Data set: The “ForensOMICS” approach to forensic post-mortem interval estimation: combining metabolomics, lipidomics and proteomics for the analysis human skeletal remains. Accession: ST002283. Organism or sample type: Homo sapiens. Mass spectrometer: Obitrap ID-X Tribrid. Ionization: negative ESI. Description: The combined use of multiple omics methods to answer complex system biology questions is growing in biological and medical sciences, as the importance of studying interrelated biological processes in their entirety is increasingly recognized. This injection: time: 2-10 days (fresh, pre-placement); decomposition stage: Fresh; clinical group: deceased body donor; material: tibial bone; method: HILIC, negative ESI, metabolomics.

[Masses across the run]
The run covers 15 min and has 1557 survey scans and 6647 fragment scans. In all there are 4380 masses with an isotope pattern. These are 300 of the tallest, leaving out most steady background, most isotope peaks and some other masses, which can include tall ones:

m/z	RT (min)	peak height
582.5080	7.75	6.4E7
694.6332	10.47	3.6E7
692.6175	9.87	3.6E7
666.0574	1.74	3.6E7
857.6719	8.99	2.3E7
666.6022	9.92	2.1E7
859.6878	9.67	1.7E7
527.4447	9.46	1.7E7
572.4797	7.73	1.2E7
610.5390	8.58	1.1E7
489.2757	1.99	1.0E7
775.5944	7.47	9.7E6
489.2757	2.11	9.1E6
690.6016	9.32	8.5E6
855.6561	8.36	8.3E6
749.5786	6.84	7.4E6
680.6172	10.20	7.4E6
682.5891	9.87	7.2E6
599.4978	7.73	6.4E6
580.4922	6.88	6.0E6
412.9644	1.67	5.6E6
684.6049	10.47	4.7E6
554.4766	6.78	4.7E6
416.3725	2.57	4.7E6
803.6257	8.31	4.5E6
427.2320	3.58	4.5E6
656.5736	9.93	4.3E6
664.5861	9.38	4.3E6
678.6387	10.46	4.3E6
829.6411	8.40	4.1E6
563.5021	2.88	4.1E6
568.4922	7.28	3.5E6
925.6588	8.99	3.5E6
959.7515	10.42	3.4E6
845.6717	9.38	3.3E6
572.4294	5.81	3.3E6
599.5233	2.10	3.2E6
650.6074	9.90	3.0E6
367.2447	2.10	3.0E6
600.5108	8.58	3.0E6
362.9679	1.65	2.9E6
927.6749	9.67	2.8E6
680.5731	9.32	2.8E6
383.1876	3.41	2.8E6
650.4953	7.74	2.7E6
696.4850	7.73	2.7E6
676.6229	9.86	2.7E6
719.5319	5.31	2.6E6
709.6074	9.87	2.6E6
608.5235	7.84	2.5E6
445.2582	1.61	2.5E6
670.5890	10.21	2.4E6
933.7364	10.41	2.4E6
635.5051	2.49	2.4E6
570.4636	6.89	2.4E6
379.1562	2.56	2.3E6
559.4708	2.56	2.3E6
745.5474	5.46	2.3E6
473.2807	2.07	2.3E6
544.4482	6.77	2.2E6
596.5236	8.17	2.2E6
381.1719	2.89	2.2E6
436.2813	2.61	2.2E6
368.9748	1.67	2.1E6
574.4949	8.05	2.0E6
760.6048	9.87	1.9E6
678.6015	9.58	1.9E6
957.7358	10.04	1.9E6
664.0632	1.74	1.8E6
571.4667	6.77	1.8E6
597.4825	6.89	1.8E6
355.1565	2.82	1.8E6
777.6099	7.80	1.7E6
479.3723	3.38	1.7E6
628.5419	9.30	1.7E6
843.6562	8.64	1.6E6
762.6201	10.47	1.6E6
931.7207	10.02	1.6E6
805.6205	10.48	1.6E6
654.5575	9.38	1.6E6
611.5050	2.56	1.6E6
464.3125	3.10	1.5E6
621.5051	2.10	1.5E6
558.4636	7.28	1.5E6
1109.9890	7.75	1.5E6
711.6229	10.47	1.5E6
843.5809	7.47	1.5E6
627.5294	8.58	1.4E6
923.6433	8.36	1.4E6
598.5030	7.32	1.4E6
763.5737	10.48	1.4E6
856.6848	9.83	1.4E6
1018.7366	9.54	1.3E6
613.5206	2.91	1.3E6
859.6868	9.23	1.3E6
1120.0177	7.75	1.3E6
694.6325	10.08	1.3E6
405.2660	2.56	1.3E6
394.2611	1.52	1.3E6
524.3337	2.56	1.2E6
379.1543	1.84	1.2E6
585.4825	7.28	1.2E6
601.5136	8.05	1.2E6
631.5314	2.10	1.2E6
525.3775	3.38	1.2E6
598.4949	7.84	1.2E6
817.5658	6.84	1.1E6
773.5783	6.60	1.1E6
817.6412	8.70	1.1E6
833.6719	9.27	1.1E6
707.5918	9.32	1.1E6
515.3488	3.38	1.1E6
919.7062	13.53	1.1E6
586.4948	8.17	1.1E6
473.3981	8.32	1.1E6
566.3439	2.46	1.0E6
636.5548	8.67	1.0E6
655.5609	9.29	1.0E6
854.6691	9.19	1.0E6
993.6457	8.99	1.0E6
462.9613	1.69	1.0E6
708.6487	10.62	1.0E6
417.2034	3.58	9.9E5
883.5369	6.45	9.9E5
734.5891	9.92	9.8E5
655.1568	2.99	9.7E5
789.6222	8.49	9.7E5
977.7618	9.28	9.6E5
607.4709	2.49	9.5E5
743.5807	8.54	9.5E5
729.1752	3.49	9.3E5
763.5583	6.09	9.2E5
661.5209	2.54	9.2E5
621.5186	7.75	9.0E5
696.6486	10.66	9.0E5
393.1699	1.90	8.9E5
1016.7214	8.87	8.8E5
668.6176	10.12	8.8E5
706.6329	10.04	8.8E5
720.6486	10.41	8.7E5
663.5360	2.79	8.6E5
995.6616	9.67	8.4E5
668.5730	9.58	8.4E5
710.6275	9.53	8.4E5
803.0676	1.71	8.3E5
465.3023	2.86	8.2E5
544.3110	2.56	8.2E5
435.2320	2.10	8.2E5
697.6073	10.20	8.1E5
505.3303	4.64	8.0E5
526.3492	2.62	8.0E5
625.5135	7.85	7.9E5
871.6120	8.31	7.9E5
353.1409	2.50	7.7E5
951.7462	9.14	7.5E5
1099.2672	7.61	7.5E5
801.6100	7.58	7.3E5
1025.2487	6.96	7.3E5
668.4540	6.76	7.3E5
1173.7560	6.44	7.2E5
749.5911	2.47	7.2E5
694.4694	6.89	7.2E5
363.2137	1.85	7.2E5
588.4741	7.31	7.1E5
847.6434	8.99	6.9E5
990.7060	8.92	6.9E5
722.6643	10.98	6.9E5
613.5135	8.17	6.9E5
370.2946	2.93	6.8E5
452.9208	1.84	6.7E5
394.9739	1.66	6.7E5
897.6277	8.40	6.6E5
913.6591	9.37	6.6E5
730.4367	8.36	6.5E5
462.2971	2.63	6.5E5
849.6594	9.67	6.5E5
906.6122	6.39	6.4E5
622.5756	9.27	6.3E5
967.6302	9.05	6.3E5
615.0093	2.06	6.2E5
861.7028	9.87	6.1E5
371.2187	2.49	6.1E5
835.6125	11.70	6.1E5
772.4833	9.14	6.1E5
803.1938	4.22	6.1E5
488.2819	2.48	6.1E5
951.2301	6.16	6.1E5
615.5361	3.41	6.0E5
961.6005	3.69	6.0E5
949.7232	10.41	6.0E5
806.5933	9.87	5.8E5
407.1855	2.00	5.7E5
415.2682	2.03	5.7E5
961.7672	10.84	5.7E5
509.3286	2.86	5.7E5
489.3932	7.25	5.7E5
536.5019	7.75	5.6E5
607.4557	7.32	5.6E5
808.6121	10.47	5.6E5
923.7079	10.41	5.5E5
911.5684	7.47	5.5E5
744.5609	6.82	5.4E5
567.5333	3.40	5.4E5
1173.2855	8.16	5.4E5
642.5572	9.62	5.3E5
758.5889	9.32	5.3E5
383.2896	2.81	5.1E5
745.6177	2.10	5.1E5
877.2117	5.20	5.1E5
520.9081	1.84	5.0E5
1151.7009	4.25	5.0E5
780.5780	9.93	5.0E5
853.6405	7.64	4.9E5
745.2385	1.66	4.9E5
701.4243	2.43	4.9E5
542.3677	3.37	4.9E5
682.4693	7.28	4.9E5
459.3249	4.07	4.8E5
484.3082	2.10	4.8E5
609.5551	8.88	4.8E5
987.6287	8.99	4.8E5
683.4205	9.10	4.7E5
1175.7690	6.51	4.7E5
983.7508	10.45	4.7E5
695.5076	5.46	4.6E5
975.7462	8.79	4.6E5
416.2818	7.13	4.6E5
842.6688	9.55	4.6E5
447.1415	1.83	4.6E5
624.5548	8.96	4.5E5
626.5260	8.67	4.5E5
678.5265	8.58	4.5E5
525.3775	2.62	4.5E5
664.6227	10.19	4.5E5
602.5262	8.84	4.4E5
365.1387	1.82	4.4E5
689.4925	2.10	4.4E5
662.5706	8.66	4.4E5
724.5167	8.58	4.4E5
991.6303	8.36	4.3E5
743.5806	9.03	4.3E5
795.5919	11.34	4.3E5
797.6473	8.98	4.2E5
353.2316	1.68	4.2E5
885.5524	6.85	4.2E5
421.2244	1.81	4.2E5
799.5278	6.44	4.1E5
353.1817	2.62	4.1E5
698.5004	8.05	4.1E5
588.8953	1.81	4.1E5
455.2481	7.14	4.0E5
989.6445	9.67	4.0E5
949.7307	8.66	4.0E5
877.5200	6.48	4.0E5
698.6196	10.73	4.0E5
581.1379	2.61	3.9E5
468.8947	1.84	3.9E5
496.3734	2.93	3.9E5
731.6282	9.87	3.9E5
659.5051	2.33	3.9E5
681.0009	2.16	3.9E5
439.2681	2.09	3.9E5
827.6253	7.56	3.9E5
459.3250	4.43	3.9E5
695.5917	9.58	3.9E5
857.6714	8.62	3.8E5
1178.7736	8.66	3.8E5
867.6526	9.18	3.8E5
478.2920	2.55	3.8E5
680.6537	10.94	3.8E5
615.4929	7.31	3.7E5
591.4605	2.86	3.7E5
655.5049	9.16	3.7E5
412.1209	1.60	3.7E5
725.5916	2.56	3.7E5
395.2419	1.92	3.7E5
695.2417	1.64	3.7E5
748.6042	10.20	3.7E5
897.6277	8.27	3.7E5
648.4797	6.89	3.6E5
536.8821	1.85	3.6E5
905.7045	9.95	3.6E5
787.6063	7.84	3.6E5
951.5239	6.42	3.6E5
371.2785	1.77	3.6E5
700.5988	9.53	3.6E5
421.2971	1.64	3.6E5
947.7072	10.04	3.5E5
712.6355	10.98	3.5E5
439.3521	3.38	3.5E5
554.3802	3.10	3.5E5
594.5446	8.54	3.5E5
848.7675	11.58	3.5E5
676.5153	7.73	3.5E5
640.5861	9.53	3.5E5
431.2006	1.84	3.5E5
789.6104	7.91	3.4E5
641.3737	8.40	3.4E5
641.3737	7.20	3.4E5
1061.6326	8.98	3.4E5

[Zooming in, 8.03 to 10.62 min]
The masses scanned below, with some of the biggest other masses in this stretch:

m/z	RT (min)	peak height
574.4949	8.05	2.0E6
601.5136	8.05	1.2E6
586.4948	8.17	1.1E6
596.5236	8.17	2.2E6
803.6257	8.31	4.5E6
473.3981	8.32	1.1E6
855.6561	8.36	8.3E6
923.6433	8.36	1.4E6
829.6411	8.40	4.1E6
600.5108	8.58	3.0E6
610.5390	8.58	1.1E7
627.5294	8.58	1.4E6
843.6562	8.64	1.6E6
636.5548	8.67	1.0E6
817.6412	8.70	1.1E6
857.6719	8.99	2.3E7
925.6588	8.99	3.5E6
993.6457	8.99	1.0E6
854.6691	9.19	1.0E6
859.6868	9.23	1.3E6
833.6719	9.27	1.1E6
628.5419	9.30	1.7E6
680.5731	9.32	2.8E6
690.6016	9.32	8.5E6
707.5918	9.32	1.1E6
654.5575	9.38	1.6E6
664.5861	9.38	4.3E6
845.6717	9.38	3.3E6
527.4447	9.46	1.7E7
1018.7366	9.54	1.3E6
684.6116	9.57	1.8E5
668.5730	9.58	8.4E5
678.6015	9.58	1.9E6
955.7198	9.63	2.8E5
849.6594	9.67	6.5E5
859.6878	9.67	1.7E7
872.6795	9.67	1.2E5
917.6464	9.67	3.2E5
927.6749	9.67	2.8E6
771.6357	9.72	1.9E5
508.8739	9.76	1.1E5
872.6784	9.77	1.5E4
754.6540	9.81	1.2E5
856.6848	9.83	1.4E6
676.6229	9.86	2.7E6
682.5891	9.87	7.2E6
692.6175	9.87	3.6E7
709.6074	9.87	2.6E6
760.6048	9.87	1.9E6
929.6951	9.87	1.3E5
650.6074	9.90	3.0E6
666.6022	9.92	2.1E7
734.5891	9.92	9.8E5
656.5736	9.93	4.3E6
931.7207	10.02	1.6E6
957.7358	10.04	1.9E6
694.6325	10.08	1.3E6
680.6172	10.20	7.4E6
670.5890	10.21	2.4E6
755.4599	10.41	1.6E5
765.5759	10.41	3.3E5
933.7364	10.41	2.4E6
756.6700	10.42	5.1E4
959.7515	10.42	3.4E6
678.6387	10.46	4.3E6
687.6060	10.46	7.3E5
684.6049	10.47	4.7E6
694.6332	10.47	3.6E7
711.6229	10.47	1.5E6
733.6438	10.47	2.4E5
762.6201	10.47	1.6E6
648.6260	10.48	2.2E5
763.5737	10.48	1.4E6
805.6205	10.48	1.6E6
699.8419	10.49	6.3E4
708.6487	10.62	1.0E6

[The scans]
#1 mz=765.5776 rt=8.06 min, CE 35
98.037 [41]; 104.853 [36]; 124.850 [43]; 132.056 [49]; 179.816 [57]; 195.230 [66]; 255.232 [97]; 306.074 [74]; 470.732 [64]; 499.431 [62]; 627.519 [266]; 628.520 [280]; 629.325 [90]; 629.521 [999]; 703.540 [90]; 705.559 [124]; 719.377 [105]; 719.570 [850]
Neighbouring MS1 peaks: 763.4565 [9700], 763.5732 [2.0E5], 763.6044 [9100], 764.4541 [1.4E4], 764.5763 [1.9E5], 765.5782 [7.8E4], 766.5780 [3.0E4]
Precursor loses CH2O2 to 719.570, C2H4O2 to 705.559.

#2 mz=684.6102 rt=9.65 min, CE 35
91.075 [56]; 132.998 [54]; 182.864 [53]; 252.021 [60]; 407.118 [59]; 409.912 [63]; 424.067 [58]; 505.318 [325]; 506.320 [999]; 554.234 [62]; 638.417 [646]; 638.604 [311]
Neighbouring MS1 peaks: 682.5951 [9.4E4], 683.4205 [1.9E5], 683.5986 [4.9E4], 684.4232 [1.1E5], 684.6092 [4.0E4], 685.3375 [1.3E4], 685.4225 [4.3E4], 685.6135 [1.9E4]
Tentative composition C41H82NO6-. Some main peaks are unassigned, so the spectrum may be mixed. The spectrum may be mixed.

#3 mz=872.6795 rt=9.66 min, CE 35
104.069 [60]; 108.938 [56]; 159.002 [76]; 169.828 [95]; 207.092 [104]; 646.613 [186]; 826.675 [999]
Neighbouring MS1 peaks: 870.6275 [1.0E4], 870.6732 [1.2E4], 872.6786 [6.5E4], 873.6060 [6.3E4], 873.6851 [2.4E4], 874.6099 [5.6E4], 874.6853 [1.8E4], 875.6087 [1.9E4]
Tentative composition C49H94NO11-.
Peak formulas, by exact mass:
- 826.675: C48H92NO9-
- 646.613: C42H80NO3-

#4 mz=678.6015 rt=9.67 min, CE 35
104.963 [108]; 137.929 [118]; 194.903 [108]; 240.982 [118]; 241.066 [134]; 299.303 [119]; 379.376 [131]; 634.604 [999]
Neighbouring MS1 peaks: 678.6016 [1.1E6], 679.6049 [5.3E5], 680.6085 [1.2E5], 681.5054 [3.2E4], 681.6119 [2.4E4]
Reads as inorganic or metal-containing ion.

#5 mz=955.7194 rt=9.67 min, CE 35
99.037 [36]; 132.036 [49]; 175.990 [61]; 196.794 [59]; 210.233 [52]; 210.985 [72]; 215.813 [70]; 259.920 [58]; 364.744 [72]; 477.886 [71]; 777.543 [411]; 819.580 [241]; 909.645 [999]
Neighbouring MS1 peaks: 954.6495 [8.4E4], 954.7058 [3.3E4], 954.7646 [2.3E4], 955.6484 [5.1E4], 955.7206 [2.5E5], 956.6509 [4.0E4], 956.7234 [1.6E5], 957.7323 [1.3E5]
Tentative composition C56H100NaO10-. Another ion of the same compound would help confirm this. Some main peaks are unassigned, so the spectrum may be mixed.

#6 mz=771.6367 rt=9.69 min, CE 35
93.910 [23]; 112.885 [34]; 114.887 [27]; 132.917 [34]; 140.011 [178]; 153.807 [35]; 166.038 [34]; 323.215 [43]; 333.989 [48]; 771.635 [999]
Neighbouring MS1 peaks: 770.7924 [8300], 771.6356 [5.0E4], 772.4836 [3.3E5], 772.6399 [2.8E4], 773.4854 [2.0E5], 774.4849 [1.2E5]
Tentative composition C44H88N2O6P-.
Peak formulas, by exact mass:
- 771.635: C44H88N2O6P- precursor
- 140.011: C2H7NO4P-

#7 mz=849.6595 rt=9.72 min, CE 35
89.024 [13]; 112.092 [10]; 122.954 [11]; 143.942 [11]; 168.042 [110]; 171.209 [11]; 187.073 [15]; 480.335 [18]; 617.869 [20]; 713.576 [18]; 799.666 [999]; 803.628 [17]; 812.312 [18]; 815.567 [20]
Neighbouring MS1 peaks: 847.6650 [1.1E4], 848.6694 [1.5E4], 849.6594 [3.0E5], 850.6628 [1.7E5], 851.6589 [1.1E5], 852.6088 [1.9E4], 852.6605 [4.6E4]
Tentatively the lipid SM 42:1;O2 (C47H95N2O6P, [M+Cl]-).

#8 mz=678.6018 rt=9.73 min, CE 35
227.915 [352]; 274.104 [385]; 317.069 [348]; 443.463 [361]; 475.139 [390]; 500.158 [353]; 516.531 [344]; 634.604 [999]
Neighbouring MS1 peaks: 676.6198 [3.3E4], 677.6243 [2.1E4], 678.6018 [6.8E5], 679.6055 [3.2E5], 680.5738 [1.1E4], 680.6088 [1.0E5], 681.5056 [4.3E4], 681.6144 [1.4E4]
Tentative composition C42H80NO5-. A better scan would help confirm this.

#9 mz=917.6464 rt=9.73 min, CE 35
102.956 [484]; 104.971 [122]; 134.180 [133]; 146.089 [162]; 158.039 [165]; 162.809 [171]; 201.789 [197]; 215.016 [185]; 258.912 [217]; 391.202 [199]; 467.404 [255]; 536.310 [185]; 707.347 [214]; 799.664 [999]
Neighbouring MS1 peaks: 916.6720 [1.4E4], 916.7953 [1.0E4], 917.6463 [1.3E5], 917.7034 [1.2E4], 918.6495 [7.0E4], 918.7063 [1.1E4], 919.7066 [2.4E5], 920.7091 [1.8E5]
Tentative composition C48H96ClN2NaO8P-. Another ion of the same compound would help confirm this.
Peak formulas, by exact mass:
- 536.310: C23H52ClNO8P-

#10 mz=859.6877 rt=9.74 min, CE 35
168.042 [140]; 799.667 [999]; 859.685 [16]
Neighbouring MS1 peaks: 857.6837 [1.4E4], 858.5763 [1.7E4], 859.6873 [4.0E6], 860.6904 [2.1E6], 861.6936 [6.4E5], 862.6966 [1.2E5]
Elutes with scan 7, and together they fit one molecule, C47H95N2O6P, as [M+Cl]- there and [M+HCOO]- here. The ion is then C48H96N2O8P-.
Peak formulas, by exact mass:
- 859.685: C48H96N2O8P- precursor
- 799.667: C46H92N2O6P-
- 168.042: C4H11NO4P-

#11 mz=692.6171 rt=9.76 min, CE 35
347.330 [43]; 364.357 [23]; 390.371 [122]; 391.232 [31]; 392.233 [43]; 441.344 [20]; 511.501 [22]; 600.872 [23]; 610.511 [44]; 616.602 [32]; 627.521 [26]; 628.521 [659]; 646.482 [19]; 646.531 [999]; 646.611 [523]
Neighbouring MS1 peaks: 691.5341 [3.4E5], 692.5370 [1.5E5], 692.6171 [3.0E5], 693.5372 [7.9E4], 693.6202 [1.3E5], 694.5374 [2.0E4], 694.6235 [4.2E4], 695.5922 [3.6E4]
The ion is C43H82NO5-. Some main peaks are unassigned, so the spectrum may be mixed.

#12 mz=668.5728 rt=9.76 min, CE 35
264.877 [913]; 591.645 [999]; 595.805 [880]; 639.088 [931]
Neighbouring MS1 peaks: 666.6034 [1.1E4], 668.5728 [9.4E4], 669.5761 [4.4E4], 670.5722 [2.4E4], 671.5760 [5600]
Elutes with scan 8, and together they fit one molecule, C41H79NO3, as [M+HCOO]- there and [M+Cl]- here. Going by this scan only: Reads as inorganic or metal-containing ion.

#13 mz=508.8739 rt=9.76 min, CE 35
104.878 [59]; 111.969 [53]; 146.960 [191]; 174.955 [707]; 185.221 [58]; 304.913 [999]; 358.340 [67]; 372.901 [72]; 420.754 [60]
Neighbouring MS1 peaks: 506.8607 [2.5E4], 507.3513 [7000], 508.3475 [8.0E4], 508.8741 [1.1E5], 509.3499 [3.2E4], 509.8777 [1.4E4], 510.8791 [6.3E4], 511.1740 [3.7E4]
Reads as inorganic or metal-containing ion.

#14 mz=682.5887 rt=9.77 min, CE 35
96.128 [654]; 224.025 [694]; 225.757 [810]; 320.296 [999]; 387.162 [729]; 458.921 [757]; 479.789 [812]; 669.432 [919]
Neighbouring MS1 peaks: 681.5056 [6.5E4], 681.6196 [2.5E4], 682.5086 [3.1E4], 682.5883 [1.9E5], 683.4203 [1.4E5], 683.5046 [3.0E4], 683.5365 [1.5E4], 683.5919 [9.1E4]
Elutes with scan 11, and together they fit one molecule, C42H81NO3, as [M+HCOO]- there and [M+Cl]- here. The ion is then C42H81ClNO3-.

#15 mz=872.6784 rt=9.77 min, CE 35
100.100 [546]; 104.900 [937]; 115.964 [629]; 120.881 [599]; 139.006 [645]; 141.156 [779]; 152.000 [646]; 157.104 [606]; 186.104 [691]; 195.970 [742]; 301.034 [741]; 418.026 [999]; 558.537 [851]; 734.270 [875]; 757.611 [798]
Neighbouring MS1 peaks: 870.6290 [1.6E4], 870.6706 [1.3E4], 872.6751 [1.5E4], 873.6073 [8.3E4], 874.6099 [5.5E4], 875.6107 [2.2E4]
Tentative composition C49H94NO11-. A better scan would help confirm this. Some main peaks are unassigned, so the spectrum may be mixed.

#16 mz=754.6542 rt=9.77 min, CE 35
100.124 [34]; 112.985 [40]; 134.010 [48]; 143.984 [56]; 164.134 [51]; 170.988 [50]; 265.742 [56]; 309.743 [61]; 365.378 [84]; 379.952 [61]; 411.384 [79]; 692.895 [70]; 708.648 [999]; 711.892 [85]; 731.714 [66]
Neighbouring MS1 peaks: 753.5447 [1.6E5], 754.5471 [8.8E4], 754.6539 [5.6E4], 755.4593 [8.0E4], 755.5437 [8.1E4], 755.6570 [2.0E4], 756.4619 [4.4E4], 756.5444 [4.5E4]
The ion is C45H88NO7-. A better scan would help confirm this. The spectrum may be mixed.
Peak formulas, by exact mass:
- 708.648: C44H86NO5-
- 411.384: C26H51O3-
- 365.378: C25H49O-
- 134.010: C3H4NO5-

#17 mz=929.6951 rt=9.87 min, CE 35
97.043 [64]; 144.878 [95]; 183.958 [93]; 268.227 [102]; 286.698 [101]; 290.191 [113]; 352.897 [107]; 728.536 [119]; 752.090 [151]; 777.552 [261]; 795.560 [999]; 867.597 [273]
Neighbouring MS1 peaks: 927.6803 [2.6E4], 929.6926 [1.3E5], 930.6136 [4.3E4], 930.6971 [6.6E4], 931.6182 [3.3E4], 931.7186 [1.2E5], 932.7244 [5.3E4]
Tentative composition C49H99N2NaO10P-. Another ion of the same compound would help confirm this. Some main peaks are unassigned, so the spectrum may be mixed.

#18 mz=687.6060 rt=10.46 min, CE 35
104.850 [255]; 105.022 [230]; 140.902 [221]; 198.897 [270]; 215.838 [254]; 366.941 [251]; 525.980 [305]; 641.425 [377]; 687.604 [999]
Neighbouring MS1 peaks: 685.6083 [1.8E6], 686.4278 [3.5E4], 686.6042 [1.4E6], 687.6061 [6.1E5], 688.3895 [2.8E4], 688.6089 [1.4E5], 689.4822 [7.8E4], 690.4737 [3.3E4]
Reads as inorganic or metal-containing ion.

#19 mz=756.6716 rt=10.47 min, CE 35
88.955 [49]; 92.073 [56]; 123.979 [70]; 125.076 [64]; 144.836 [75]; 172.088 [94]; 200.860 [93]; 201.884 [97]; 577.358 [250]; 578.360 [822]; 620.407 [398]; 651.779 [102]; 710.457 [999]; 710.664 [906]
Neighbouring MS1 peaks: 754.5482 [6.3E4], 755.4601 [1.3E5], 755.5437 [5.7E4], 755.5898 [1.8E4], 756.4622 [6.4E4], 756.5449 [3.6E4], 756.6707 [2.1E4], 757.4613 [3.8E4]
Tentative composition C45H90NO7-. Some main peaks are unassigned, so the spectrum may be mixed. The spectrum may be mixed.

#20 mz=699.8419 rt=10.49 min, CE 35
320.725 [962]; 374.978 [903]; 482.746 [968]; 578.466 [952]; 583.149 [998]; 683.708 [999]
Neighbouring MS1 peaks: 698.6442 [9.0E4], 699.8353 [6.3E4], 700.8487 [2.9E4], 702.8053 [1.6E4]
Reads as inorganic or metal-containing ion.

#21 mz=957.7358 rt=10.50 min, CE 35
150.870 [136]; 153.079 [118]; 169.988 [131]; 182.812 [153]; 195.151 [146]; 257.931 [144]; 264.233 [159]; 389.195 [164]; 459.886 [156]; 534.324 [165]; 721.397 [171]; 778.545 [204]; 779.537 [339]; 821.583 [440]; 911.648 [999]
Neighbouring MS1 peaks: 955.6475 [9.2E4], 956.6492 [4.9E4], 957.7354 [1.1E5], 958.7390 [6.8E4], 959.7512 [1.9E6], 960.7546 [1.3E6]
Tentative composition C56H100F3O8-. Another ion of the same compound would help confirm this. Some main peaks are unassigned, so the spectrum may be mixed.

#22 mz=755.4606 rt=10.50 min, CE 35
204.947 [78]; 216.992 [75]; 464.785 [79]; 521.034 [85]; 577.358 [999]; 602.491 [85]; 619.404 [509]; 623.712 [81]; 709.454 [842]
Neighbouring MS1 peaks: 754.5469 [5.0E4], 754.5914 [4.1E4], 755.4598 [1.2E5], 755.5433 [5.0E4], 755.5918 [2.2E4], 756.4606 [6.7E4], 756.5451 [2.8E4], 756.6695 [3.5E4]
Precursor loses CH2O2 to 709.454. Formula candidates: C40H67O13-, score 0.48; C37H73O11P2-, score 0.44.

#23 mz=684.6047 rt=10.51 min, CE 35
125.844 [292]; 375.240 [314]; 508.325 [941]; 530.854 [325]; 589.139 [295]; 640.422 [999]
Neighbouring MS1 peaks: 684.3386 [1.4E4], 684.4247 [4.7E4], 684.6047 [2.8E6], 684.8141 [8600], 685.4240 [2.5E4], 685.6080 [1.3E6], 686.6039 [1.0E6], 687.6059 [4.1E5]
Tentative composition C42H83ClNO3-. Another ion of the same compound would help confirm this. Some main peaks are unassigned, so the spectrum may be mixed.

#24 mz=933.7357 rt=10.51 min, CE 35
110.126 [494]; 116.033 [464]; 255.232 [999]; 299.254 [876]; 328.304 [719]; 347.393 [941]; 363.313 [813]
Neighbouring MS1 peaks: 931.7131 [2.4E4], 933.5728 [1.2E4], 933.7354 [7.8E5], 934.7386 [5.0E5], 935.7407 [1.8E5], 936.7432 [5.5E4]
Tentative composition C56H101O10-. A better scan would help confirm this. Some main peaks are unassigned, so the spectrum may be mixed.

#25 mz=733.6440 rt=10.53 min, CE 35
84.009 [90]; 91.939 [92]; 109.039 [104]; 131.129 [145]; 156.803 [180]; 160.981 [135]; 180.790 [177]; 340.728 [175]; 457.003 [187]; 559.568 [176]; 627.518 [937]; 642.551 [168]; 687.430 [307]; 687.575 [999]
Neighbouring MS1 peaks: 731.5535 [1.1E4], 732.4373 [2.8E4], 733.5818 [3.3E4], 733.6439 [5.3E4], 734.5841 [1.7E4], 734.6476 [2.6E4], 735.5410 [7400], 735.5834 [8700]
Unassigned.

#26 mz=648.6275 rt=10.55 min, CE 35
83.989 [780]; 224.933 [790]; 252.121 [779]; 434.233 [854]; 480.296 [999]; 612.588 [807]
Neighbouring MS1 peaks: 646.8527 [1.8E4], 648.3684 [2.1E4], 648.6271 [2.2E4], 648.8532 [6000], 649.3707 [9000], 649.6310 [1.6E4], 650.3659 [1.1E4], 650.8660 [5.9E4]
Appears at about the same time as scan 23, and the two masses fit one molecule, C42H83NO3, as [M+Cl]- there and [M-H]- here. That would make the ion C42H82NO3-.

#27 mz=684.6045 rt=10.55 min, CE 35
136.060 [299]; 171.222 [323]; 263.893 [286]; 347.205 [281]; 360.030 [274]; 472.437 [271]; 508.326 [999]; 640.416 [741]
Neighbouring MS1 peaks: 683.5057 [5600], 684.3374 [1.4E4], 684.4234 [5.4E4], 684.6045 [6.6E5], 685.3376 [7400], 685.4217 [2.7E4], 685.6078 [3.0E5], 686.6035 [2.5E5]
Tentative composition C42H83ClNO3-. Another ion of the same compound would help confirm this. Some main peaks are unassigned, so the spectrum may be mixed.

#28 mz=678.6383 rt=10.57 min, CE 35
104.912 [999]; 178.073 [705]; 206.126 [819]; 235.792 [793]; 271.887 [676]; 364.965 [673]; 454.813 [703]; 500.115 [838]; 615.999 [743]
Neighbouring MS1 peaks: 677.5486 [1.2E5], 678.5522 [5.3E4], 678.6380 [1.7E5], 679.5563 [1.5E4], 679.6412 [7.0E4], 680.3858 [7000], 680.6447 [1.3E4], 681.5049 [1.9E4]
Tentative composition C43H84NO4-. A better scan would help confirm this.

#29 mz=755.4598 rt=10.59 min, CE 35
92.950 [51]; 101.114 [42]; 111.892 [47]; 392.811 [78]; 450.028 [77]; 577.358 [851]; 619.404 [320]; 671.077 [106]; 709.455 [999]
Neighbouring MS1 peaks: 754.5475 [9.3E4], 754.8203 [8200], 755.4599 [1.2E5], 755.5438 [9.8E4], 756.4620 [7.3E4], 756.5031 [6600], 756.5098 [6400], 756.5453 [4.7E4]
Precursor loses CH2O2 to 709.455. Formula candidates: C40H67O13-, score 0.31; C52H64ClO2-, score 0.21.

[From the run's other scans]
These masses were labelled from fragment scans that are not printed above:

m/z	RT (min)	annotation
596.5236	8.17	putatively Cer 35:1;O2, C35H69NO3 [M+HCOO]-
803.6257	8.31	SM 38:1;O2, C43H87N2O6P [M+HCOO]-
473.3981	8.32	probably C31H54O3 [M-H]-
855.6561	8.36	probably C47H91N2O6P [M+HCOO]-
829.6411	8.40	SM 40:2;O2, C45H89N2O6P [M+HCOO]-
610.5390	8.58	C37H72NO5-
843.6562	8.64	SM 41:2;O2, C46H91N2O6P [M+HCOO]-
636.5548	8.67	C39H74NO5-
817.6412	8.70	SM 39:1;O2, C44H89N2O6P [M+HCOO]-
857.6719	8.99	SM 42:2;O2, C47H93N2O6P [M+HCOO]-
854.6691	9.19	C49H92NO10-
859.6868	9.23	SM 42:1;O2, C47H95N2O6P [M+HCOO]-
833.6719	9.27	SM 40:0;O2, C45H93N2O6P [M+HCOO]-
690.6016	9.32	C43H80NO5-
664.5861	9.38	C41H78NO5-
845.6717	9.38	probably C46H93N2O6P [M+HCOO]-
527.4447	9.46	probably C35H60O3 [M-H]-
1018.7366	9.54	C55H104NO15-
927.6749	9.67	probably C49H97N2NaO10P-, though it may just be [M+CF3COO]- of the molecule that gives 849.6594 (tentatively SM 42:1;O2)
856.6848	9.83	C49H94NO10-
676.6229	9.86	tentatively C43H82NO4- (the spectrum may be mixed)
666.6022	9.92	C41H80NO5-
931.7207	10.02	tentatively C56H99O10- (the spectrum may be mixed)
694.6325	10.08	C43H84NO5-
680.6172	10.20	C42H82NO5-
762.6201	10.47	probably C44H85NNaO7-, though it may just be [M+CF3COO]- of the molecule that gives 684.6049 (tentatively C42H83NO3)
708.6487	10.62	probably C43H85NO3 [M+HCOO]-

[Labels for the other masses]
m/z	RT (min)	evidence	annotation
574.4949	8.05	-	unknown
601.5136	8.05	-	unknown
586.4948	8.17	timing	probably [M+Cl]- of the molecule that gives 596.5236 (putatively Cer 35:1;O2)
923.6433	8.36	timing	probably [M+HCOO+HCOONa]- of the molecule that gives 855.6561 (C47H91N2O6P)
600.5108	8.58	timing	probably [M+Cl]- of the molecule that gives 610.5390 (C36H71NO3)
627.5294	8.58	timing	probably [M+NO3]- of the molecule that gives 610.5390 (C36H71NO3)
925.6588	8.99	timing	probably [M+HCOO+HCOONa]- of the molecule that gives 857.6719 (SM 42:2;O2)
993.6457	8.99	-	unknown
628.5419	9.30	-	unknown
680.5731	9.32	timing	probably [M+Cl]- of the molecule that gives 690.6016 (C42H79NO3)
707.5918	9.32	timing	probably [M+NO3]- of the molecule that gives 690.6016 (C42H79NO3)
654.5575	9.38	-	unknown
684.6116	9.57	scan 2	tentatively C41H82NO6- (the spectrum may be mixed)
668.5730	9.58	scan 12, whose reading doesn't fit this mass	unknown
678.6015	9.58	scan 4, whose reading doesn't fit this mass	unknown
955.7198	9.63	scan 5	tentatively C56H100NaO10- (the spectrum may be mixed)
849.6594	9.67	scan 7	tentatively SM 42:1;O2, C47H95N2O6P [M+Cl]-
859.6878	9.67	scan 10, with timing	probably [M+HCOO]- of the molecule that gives 849.6594 (tentatively SM 42:1;O2)
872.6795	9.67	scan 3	tentatively C49H94NO11-
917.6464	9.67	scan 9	tentatively C48H96ClN2NaO8P-
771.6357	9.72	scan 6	tentatively C44H88N2O6P-
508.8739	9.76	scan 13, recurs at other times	probably an inorganic or metal-containing ion (perhaps background, or a peak's tail)
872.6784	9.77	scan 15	tentatively C49H94NO11- (the spectrum may be mixed)
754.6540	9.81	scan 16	probably C45H88NO7- (the spectrum may be mixed)
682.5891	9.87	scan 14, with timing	probably [M+Cl]- of the molecule that gives 692.6175 (C42H81NO3)
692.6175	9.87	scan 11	probably C43H82NO5- (the spectrum may be mixed), which with 682.5891, 709.6074 and 760.6048 fits [M+HCOO]- of C42H81NO3
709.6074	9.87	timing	probably [M+NO3]- of the molecule that gives 692.6175 (C42H81NO3)
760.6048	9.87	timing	probably [M+HCOO+HCOONa]- of the molecule that gives 692.6175 (C42H81NO3)
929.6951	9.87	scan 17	tentatively C49H99N2NaO10P- (the spectrum may be mixed)
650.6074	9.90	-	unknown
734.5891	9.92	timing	probably [M+HCOO+HCOONa]- of the molecule that gives 666.6022 (C40H79NO3)
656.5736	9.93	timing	probably [M+Cl]- of the molecule that gives 666.6022 (C40H79NO3)
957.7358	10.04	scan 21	tentatively C56H100F3O8- (the spectrum may be mixed)
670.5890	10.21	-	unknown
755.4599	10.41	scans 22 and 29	unknown
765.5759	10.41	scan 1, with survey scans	probably an isotope peak of 763.5737
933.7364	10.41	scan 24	tentatively C56H101O10- (the spectrum may be mixed)
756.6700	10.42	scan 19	tentatively C45H90NO7- (the spectrum may be mixed)
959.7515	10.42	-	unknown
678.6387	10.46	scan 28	tentatively C43H84NO4-
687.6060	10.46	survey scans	probably an isotope peak of 684.6049
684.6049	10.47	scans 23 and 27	tentatively C42H83ClNO3- (the spectrum may be mixed), which with 648.6260, 694.6332 and 711.6229 fits [M+Cl]- of C42H83NO3
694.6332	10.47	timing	probably [M+HCOO]- of the molecule that gives 684.6049 (tentatively C42H83NO3)
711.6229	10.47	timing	probably [M+NO3]- of the molecule that gives 684.6049 (tentatively C42H83NO3)
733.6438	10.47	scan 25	unknown
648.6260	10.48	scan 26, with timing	probably [M-H]- of the molecule that gives 684.6049 (tentatively C42H83NO3)
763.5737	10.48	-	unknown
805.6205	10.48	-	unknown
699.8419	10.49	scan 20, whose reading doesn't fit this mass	unknown

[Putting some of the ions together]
- At 8.17 min, 2 masses probably come from one molecule, putatively Cer 35:1;O2 (C35H69NO3): 596.5236 [M+HCOO]- and 586.4948 [M+Cl]-.
- At 8.36 min, 2 masses probably come from one molecule, C47H91N2O6P: 855.6561 [M+HCOO]- and 923.6433 [M+HCOO+HCOONa]-.
- At 8.58 min, 3 masses probably come from one molecule, C36H71NO3: 610.5390 [M+HCOO]-, 600.5108 [M+Cl]- and 627.5294 [M+NO3]-.
- At 8.99 min, 2 masses probably come from one molecule, SM 42:2;O2 (C47H93N2O6P): 857.6719 [M+HCOO]- and 925.6588 [M+HCOO+HCOONa]-.
- At 9.32 min, 3 masses probably come from one molecule, C42H79NO3: 690.6016 [M+HCOO]-, 680.5731 [M+Cl]- and 707.5918 [M+NO3]-.
- At 9.67 min, 2 masses probably come from one molecule, tentatively SM 42:1;O2 (C47H95N2O6P): 849.6594 [M+Cl]- and 859.6878 [M+HCOO]-.
- At 9.87 min, 4 masses probably come from one molecule, C42H81NO3: 692.6175 [M+HCOO]-, 682.5891 [M+Cl]-, 709.6074 [M+NO3]- and 760.6048 [M+HCOO+HCOONa]-.
- At 9.92 min, 3 masses probably come from one molecule, C40H79NO3: 666.6022 [M+HCOO]-, 656.5736 [M+Cl]- and 734.5891 [M+HCOO+HCOONa]-.
- At 10.47 min, 4 masses probably come from one molecule, C42H83NO3: 684.6049 [M+Cl]-, 648.6260 [M-H]-, 694.6332 [M+HCOO]- and 711.6229 [M+NO3]-.